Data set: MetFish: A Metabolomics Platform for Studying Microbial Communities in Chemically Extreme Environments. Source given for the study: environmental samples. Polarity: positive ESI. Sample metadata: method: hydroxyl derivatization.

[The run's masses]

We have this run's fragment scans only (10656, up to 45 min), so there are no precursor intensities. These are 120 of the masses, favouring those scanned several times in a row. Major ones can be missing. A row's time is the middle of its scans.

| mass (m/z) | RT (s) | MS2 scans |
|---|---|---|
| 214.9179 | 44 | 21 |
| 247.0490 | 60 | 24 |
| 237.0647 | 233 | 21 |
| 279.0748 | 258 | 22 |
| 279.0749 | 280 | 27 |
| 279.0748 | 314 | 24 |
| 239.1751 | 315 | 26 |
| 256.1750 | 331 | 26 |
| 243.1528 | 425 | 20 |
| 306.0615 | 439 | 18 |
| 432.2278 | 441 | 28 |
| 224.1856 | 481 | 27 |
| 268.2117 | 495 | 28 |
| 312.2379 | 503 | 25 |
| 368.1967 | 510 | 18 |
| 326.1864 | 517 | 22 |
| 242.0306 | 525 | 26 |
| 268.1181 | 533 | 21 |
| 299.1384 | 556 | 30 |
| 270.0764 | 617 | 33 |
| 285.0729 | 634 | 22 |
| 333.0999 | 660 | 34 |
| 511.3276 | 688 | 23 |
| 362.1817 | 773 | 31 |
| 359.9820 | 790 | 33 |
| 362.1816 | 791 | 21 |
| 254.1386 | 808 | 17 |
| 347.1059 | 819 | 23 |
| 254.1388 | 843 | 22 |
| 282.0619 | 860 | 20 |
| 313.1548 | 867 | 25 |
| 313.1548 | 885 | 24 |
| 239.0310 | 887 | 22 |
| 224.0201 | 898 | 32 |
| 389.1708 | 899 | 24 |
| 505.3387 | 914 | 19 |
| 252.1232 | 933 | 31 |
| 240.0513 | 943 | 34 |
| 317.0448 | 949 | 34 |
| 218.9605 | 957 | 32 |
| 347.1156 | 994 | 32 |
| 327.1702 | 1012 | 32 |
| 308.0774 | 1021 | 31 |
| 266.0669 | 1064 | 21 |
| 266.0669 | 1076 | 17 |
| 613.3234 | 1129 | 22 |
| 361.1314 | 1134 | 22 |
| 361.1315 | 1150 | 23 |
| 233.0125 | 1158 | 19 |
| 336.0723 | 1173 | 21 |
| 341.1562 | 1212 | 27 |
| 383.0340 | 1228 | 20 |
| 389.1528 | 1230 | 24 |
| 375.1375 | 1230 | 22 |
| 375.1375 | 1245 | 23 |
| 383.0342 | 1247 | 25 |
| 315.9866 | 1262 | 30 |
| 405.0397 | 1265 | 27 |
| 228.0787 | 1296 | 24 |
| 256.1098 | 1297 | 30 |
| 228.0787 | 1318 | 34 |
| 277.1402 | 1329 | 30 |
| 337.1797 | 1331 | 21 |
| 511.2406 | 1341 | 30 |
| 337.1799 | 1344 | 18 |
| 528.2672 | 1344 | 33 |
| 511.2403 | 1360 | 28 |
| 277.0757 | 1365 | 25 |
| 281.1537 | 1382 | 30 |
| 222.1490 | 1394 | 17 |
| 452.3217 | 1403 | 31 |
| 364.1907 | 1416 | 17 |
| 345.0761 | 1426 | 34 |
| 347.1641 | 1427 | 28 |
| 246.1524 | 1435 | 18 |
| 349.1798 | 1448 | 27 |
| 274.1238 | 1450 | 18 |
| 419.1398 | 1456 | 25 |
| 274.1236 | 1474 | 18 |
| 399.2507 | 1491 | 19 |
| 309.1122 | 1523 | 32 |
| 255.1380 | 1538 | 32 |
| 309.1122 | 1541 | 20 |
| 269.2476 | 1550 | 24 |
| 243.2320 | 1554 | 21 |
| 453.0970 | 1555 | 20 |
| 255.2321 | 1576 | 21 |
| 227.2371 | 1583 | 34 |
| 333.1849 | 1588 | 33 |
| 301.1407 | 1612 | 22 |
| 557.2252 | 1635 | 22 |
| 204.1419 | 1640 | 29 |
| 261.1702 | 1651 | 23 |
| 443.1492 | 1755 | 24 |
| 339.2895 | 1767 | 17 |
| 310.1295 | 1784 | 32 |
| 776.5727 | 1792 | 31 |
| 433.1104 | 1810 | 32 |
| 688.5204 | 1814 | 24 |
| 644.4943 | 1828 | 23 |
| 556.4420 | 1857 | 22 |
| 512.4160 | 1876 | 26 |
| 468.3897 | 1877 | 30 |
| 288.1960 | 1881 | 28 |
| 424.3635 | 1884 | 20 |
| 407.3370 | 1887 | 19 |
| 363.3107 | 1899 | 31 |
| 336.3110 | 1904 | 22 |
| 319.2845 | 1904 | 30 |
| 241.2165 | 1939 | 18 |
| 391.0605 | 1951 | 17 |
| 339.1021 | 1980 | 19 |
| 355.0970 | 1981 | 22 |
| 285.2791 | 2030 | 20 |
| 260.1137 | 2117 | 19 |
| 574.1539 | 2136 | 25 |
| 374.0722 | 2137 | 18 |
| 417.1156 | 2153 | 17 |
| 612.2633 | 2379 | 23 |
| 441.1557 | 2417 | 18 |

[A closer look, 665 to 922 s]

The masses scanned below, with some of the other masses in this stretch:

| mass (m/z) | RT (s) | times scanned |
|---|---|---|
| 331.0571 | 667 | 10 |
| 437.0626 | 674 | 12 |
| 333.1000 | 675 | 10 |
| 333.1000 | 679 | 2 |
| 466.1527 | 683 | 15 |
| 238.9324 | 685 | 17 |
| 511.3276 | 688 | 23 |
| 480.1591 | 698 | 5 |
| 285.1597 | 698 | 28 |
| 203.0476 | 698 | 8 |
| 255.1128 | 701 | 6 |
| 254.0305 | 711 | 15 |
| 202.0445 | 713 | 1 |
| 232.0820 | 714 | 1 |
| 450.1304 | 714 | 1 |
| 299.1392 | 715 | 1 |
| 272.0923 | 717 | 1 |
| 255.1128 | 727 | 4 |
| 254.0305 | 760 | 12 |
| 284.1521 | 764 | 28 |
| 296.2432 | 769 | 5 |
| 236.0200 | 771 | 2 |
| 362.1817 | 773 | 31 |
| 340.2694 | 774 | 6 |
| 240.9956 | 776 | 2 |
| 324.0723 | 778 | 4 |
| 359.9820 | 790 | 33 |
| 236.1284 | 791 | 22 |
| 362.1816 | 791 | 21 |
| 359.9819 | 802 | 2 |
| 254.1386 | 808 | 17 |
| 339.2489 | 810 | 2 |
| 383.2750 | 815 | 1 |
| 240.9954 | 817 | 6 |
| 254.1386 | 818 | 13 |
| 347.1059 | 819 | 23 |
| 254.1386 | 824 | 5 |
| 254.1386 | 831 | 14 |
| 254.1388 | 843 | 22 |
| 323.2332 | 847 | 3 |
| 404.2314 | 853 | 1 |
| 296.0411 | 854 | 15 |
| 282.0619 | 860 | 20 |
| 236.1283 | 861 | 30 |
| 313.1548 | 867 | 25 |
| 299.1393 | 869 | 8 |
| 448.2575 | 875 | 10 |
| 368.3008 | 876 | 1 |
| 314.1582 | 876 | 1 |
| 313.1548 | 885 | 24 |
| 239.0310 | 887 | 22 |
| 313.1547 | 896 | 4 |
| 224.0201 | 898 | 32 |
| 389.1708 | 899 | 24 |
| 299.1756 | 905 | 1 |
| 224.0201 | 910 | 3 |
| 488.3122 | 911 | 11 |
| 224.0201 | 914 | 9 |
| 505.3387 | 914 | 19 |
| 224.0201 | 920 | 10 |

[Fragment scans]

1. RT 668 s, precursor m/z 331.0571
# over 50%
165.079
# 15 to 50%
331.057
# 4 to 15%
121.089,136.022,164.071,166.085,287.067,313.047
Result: Best ion formula, uncertain: C16H15N2O2S2+. (p = 0.51).
Peak assignments: 121.089 C8H11N+•; 136.022 C7H6NS+ (C9H9NO2S lost); 164.071 C9H10NO2+ (C7H5NS2 lost); 165.079 C9H11NO2+•; 331.057 C16H15N2O2S2+ precursor

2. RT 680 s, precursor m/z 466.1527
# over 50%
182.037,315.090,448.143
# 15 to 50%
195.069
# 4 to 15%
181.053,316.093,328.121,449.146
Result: Ion C25H25ClN3O4+, likely [M+H]+ of C25H24ClN3O4; structure open. (p = 0.81). Likely class: Benzene and substituted derivatives.
Peak assignments: 181.053 C9H10ClN2+; 182.037 C9H9ClNO+; 195.069 C10H12ClN2+; 315.090 C20H13NO3+•; 448.143 C25H23ClN3O3+ (H2O lost)

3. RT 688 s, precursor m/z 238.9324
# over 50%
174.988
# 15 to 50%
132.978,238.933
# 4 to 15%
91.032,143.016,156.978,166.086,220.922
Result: Reads as inorganic or metal-containing ion. (p = 0.80)

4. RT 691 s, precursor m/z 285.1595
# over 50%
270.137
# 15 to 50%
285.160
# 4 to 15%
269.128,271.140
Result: Best ion formula, uncertain: C17H21N2O2+. This scan alone may not settle the call.

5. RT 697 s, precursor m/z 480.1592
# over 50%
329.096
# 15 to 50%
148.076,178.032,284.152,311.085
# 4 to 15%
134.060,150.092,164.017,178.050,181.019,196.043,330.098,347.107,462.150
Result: Best ion formula, uncertain: C25H26N3O5S+. (p = 0.55).
Peak assignments: 134.060 C8H8NO+; 148.076 C9H10NO+; 150.092 C9H12NO+; 164.017 C8H6NOS+; 178.032 C9H8NOS+; 178.050 C9H8NO3+; 196.043 C9H10NO2S+; 311.085 C17H15N2O2S+ (C8H11NO3 lost); 347.107 C17H19N2O4S+ (C8H7NO lost); 462.150 C25H24N3O4S+ (H2O lost)

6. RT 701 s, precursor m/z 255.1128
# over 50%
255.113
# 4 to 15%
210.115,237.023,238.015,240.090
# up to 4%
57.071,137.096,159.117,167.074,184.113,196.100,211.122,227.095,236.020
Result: Ion C15H15N2O2+, likely [M+H]+ of C15H14N2O2; structure open. This scan alone may not settle the call. (p = 0.75).
Peak assignments: 57.071 C4H9+ (C11H6N2O2 lost); 159.117 C12H15+ (C3N2O2 lost); 167.074 C12H9N+•; 184.113 C13H14N+ (C2HNO2 lost); 196.100 C13H12N2+•; 210.115 C14H14N2+•; 227.095 C14H13NO2+•; 240.090 C14H12N2O2+•; 255.113 C15H15N2O2+ precursor

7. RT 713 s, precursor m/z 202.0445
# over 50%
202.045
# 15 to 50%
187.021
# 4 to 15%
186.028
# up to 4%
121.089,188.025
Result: Ion C10H8N3S+, likely [M+H]+ of C10H7N3S; structure open. (p = 0.72).
Peak assignments: 187.021 C9H5N3S+•; 202.045 C10H8N3S+ precursor

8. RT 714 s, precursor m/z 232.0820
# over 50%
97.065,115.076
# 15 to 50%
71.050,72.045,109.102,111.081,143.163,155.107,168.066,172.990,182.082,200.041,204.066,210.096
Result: Best ion formula, uncertain: C9H14NO6+. (p = 0.65).
Peak assignments: 71.050 C4H7O+ (C5H7NO5 lost); 72.045 C3H6NO+ (C6H8O5 lost); 97.065 C6H9O+ (C3H5NO5 lost); 111.081 C7H11O+ (C2H3NO5 lost); 115.076 C6H11O2+ (C3H3NO4 lost); 168.066 C8H10NO3+ (CH2O2 + H2O lost)

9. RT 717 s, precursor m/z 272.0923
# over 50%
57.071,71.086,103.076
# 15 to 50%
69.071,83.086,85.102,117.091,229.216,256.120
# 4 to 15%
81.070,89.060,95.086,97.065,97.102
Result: Ranked ion formulas (unconfirmed): C15H14NO4+ 0.83. The first would be C15H13NO4 as [M+H]+. Under C15H14NO4+: assigned ions: 97.065 C6H9O+, 81.070 C6H9+, 69.071 C5H9+.

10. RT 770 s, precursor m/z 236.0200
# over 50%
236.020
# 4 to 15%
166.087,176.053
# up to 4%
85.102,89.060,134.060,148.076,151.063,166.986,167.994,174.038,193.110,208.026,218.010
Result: Precursor loses CO to 208.026.

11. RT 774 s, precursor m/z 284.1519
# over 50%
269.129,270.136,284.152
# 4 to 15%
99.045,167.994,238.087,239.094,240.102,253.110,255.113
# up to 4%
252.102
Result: Best ion formula, uncertain: C15H18N5O+. (p = 0.64).
Peak assignments: 239.094 C13H11N4O+ (C2H7N lost); 253.110 C14H13N4O+ (CH5N lost); 255.113 C13H13N5O+•; 269.129 C14H15N5O+•; 270.136 C14H16N5O+ (CH2 lost); 284.152 C15H18N5O+ precursor

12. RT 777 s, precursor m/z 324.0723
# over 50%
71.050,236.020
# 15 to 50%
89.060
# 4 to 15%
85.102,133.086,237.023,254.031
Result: Ranked ion formulas (unconfirmed): C14H14NO8+ 0.66; C15H18NO3S2+ 0.34. Under C14H14NO8+: peaks explained: 254.031 C10H8NO7+, 236.020 C10H6NO6+, 89.060 C4H9O2+, 71.050 C4H7O+.

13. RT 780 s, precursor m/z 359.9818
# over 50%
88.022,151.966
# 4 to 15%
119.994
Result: Ranked ion formulas (unconfirmed): C7H12N3O8P2S+ 0.11; C10H11NNaO8S2+ 0.10.

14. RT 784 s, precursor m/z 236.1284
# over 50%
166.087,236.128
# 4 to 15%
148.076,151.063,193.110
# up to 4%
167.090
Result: Ion C13H18NO3+, likely [M+H]+ of C13H17NO3; structure open. (p = 0.76).
Ranked candidates for C13H17NO3 [M+H]+: CN(C)c1ccc(C(=O)OCC=CCO)cc1 (in silico), p=0.09; CC(=O)C(C)OC(=O)c1ccc(N(C)C)cc1 (in silico), p=0.03; none of these, p=0.88
Peak assignments: 148.076 C9H10NO+ (C4H8O2 lost); 166.087 C9H12NO2+ (C4H6O lost); 236.128 C13H18NO3+ precursor

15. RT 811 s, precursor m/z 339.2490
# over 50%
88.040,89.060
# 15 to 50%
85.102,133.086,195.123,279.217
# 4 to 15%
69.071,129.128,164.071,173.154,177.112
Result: Ion C15H35N2O6+, likely [M+NH4]+ of C15H31NO6; structure open. (p = 0.88).
Ranked candidates for C15H31NO6 [M+NH4]+: CCCCCCOCCOCCOCCOCCOC(N)=O (in silico), p=0.21; none of these, p=0.79
Peak assignments: 69.071 C5H9+; 85.102 C6H13+; 88.040 C3H6NO2+; 89.060 C4H9O2+; 129.128 C8H17O+; 133.086 C6H13O3+; 164.071 C9H10NO2+; 173.154 C10H21O2+ (C5H14N2O4 lost); 177.112 C8H17O4+ (C7H18N2O2 lost); 195.123 C8H19O5+ (C7H16N2O lost); 279.217 C14H31O5+ (CH4N2O lost)

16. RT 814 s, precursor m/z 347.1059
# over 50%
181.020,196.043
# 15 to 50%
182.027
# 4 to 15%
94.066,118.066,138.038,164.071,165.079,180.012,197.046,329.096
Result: Ion C17H19N2O4S+, likely [M+H]+ of C17H18N2O4S; structure open. (p = 0.73).
Peak assignments: 94.066 C6H8N+; 118.066 C8H8N+; 138.038 C7H8NS+; 164.071 C9H10NO2+ (C8H9NO2S lost); 180.012 C8H6NO2S+ (C9H13NO2 lost); 181.020 C8H7NO2S+•; 182.027 C8H8NO2S+ (C9H11NO2 lost); 196.043 C9H10NO2S+ (C8H9NO2 lost); 329.096 C17H17N2O3S+ (H2O lost)

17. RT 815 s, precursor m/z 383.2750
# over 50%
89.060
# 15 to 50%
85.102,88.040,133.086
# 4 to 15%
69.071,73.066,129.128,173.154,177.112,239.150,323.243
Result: Ion C17H39N2O7+, likely [M+NH4]+ of C17H35NO7; structure open. (p = 0.76).
Ranked candidates for C17H35NO7 [M+NH4]+: CCCCCCOCCOCCOCCOCCOCCOC(N)=O (in silico), p=0.20; none of these, p=0.80
Peak assignments: 69.071 C5H9+; 73.066 C4H9O+; 85.102 C6H13+; 88.040 C3H6NO2+; 89.060 C4H9O2+; 129.128 C8H17O+; 133.086 C6H13O3+; 173.154 C10H21O2+; 177.112 C8H17O4+; 239.150 C10H23O6+ (C7H16N2O lost); 323.243 C16H35O6+ (CH4N2O lost)

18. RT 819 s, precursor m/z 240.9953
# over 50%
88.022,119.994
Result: Ranked ion formulas (unconfirmed): C5H9N2O5S2+ 0.11.

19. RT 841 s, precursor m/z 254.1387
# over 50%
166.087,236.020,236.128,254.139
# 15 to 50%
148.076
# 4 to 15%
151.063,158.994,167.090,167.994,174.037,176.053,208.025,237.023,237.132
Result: Ion C13H20NO4+, likely [M+H]+ of C13H19NO4; structure open. (p = 0.95). Likely class: Benzene and substituted derivatives.
Peak assignments: 148.076 C9H10NO+ (C4H10O3 lost); 166.087 C9H12NO2+ (C4H8O2 lost); 236.128 C13H18NO3+ (H2O lost); 254.139 C13H20NO4+ precursor

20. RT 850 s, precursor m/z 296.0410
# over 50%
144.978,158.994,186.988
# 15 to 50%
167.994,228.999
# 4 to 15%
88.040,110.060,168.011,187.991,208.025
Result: Ion C13H14NO3S2+, likely [M+H]+ of C13H13NO3S2; structure open. (p = 0.81).
Peak assignments: 88.040 C3H6NO2+; 110.060 C6H8NO+ (C7H6O2S2 lost); 144.978 C5H5OS2+ (C8H9NO2 lost); 158.994 C6H7OS2+ (C7H7NO2 lost); 167.994 C7H6NS2+ (C6H8O3 lost); 168.011 C7H6NO2S+ (C6H8OS lost); 186.988 C7H7O2S2+ (C6H7NO lost); 228.999 C9H9O3S2+ (C4H5N lost)

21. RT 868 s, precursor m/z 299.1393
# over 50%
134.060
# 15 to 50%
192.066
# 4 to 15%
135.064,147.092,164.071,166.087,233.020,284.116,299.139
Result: Ion C17H19N2O3+, likely [M+H]+ of C17H18N2O3; structure open. (p = 0.71).
Peak assignments: 134.060 C8H8NO+ (C9H11NO2 lost); 147.092 C9H11N2+ (C8H8O3 lost); 164.071 C9H10NO2+ (C8H9NO lost); 166.087 C9H12NO2+ (C8H7NO lost); 192.066 C10H10NO3+ (C7H9N lost); 299.139 C17H19N2O3+ precursor

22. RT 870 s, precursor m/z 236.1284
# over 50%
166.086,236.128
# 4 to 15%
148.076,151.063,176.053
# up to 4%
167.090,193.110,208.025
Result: Ion C13H18NO3+, likely [M+H]+ of C13H17NO3; structure open. (p = 0.75).
Ranked candidates for C13H17NO3 [M+H]+: CN(C)c1ccc(C(=O)OCC=CCO)cc1 (in silico), p=0.09; CC(=O)C(C)OC(=O)c1ccc(N(C)C)cc1 (in silico), p=0.03; none of these, p=0.88
Peak assignments: 148.076 C9H10NO+ (C4H8O2 lost); 166.086 C9H12NO2+ (C4H6O lost); 236.128 C13H18NO3+ precursor

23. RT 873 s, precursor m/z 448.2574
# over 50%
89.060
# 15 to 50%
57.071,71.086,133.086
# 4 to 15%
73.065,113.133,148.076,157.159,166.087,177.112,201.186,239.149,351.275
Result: [M+NH4]+ of C18H38O9S; a weak lead is CCCCCCCCOCCOCCOCCOCCOCCOS(=O)(=O)O or something close to it. (p = 0.52). Likely class: Organic sulfuric acids and derivatives.
Ranked candidates for C18H38O9S [M+NH4]+: CCCCCCCCOCCOCCOCCOCCOCCOS(=O)(=O)O, p=0.36; none of these, p=0.64
Peak assignments: 57.071 C4H9+; 71.086 C5H11+; 73.065 C4H9O+; 89.060 C4H9O2+; 113.133 C8H17+; 133.086 C6H13O3+; 157.159 C10H21O+; 166.087 C9H12NO2+; 177.112 C8H17O4+; 201.186 C12H25O2+; 351.275 C18H39O6+ (H3NO3S lost)

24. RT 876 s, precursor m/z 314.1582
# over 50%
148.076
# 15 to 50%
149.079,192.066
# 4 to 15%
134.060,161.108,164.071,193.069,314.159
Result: Ion C18H21N2O3+, likely [M+H]+ of C18H20N2O3; structure open. (p = 0.90) Likely class: Benzene and substituted derivatives. The selected precursor is its M+1 isotope peak.

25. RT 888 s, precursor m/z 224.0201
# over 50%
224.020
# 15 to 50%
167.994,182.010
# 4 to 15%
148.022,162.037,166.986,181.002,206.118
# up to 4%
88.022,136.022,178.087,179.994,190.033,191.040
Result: Likely 1-(1,3-benzothiazol-2-ylsulfanyl)propan-2-one, CC(=O)CSc1nc2ccccc2s1 (C10H9NOS2, [M+H]+). (p = 0.75). Likely class: Benzothiazoles.
Ranked candidates for C10H9NOS2 [M+H]+: 1-(1,3-benzothiazol-2-ylsulfanyl)propan-2-one, CC(=O)CSc1nc2ccccc2s1, p=0.75; none of these, p=0.25
Peak assignments: 88.022 C3H6NS+ (C7H4OS lost); 136.022 C7H6NS+ (C3H4OS lost); 148.022 C8H6NS+ (C2H4OS lost); 162.037 C9H8NS+ (CH2OS lost); 166.986 C7H5NS2+•; 167.994 C7H6NS2+ (C3H4O lost); 179.994 C8H6NS2+ (C2H4O lost); 181.002 C8H7NS2+•; 182.010 C8H8NS2+ (C2H2O lost); 190.033 C10H8NOS+ (H2S lost); 191.040 C10H9NOS+•; 224.020 C10H10NOS2+ precursor

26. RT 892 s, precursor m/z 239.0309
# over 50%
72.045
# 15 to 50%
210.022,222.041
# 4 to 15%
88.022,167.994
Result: Ion C10H11N2OS2+, likely [M+H]+ of C10H10N2OS2; structure open. (p = 0.81).
Ranked candidates for C10H10N2OS2 [M+H]+: S-(1,3-benzothiazol-2-yl) N,N-dimethylcarbamothioate, CN(C)C(=O)Sc1nc2ccccc2s1, p=0.38; none of these, p=0.62
Peak assignments: 72.045 C3H6NO+ (C7H5NS2 lost); 88.022 C3H6NS+ (C7H5NOS lost); 167.994 C7H6NS2+ (C3H5NO lost)

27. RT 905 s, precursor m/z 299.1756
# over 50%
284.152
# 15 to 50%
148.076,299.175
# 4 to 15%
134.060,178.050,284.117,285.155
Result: Best ion formula, uncertain: C18H23N2O2+.

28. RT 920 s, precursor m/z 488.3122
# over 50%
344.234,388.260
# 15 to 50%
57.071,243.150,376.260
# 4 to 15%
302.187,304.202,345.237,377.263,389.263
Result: Best ion formula, uncertain: C27H42N3O5+. (p = 0.70).
Peak assignments: 57.071 C4H9+; 243.150 C15H19N2O+; 302.187 C17H24N3O2+ (C10H18O3 lost); 344.234 C20H30N3O2+ (C7H12O3 lost); 376.260 C21H34N3O3+ (C6H8O2 lost); 388.260 C22H34N3O3+ (C5H8O2 lost)

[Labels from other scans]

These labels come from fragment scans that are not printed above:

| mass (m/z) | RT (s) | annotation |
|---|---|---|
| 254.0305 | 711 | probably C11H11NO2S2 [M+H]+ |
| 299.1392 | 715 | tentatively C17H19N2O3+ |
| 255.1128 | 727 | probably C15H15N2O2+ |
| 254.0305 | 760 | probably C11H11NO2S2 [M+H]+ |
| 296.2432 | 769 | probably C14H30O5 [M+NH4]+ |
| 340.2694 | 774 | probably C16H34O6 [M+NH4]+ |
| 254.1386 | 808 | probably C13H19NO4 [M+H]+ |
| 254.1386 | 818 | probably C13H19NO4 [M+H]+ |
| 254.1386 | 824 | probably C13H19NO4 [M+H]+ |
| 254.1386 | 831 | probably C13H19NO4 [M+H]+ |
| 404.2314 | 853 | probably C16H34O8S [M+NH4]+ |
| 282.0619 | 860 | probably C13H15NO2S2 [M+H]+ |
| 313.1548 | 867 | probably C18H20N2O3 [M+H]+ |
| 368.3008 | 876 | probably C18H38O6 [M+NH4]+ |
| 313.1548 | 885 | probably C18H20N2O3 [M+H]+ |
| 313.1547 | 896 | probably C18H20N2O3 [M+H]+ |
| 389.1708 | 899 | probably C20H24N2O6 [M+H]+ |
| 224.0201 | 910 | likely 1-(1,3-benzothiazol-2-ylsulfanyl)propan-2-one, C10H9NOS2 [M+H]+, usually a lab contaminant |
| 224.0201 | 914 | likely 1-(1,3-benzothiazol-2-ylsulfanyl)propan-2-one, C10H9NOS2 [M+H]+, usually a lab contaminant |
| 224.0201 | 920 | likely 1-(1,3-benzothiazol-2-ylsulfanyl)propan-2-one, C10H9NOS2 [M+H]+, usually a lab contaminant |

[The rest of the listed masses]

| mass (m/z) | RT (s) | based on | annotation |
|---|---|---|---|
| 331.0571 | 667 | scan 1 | tentatively C16H15N2O2S2+ |
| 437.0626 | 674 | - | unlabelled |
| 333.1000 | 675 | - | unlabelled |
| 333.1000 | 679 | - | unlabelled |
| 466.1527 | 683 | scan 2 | probably C25H24ClN3O4 [M+H]+ |
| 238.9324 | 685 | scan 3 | probably an inorganic or metal-containing ion |
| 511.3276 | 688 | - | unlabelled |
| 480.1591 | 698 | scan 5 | tentatively C25H26N3O5S+ |
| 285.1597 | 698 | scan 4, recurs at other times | tentatively C17H21N2O2+ (perhaps background, or a peak's tail) |
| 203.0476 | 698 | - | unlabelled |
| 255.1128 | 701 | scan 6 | probably C15H14N2O2 [M+H]+ |
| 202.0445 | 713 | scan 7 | probably C10H7N3S [M+H]+ |
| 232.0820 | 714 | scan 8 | tentatively C9H14NO6+ |
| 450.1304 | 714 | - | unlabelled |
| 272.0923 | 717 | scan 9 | unlabelled |
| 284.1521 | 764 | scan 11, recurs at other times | tentatively C15H18N5O+ (perhaps background, or a peak's tail) |
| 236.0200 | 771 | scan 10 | unlabelled |
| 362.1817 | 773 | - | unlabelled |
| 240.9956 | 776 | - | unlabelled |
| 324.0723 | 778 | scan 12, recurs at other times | unlabelled (perhaps background, or a peak's tail) |
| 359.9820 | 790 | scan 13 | unlabelled |
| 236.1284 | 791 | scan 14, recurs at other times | probably C13H17NO3 [M+H]+ (perhaps background, or a peak's tail) |
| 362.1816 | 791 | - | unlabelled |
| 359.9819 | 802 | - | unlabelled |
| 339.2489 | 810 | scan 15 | probably C15H31NO6 [M+NH4]+ |
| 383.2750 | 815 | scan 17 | probably C17H35NO7 [M+NH4]+ |
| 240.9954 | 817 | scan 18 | unlabelled |
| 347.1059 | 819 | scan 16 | probably C17H18N2O4S [M+H]+ |
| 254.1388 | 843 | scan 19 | probably C13H19NO4 [M+H]+ |
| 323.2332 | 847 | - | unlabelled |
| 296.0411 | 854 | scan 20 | probably C13H13NO3S2 [M+H]+ |
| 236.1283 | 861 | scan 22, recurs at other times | probably C13H17NO3 [M+H]+ (perhaps background, or a peak's tail) |
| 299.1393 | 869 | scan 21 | probably C17H18N2O3 [M+H]+ |
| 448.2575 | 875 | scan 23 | tentatively CCCCCCCCOCCOCCOCCOCCOCCOS(=O)(=O)O or an isomer, C18H38O9S [M+NH4]+, usually a lab contaminant |
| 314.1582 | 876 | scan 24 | perhaps an isotope peak of C18H21N2O3+ |
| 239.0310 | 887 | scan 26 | probably C10H10N2OS2 [M+H]+ |
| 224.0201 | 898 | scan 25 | likely 1-(1,3-benzothiazol-2-ylsulfanyl)propan-2-one, C10H9NOS2 [M+H]+, usually a lab contaminant |
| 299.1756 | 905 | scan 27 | tentatively C18H23N2O2+ |
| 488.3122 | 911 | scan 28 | tentatively C27H42N3O5+ |
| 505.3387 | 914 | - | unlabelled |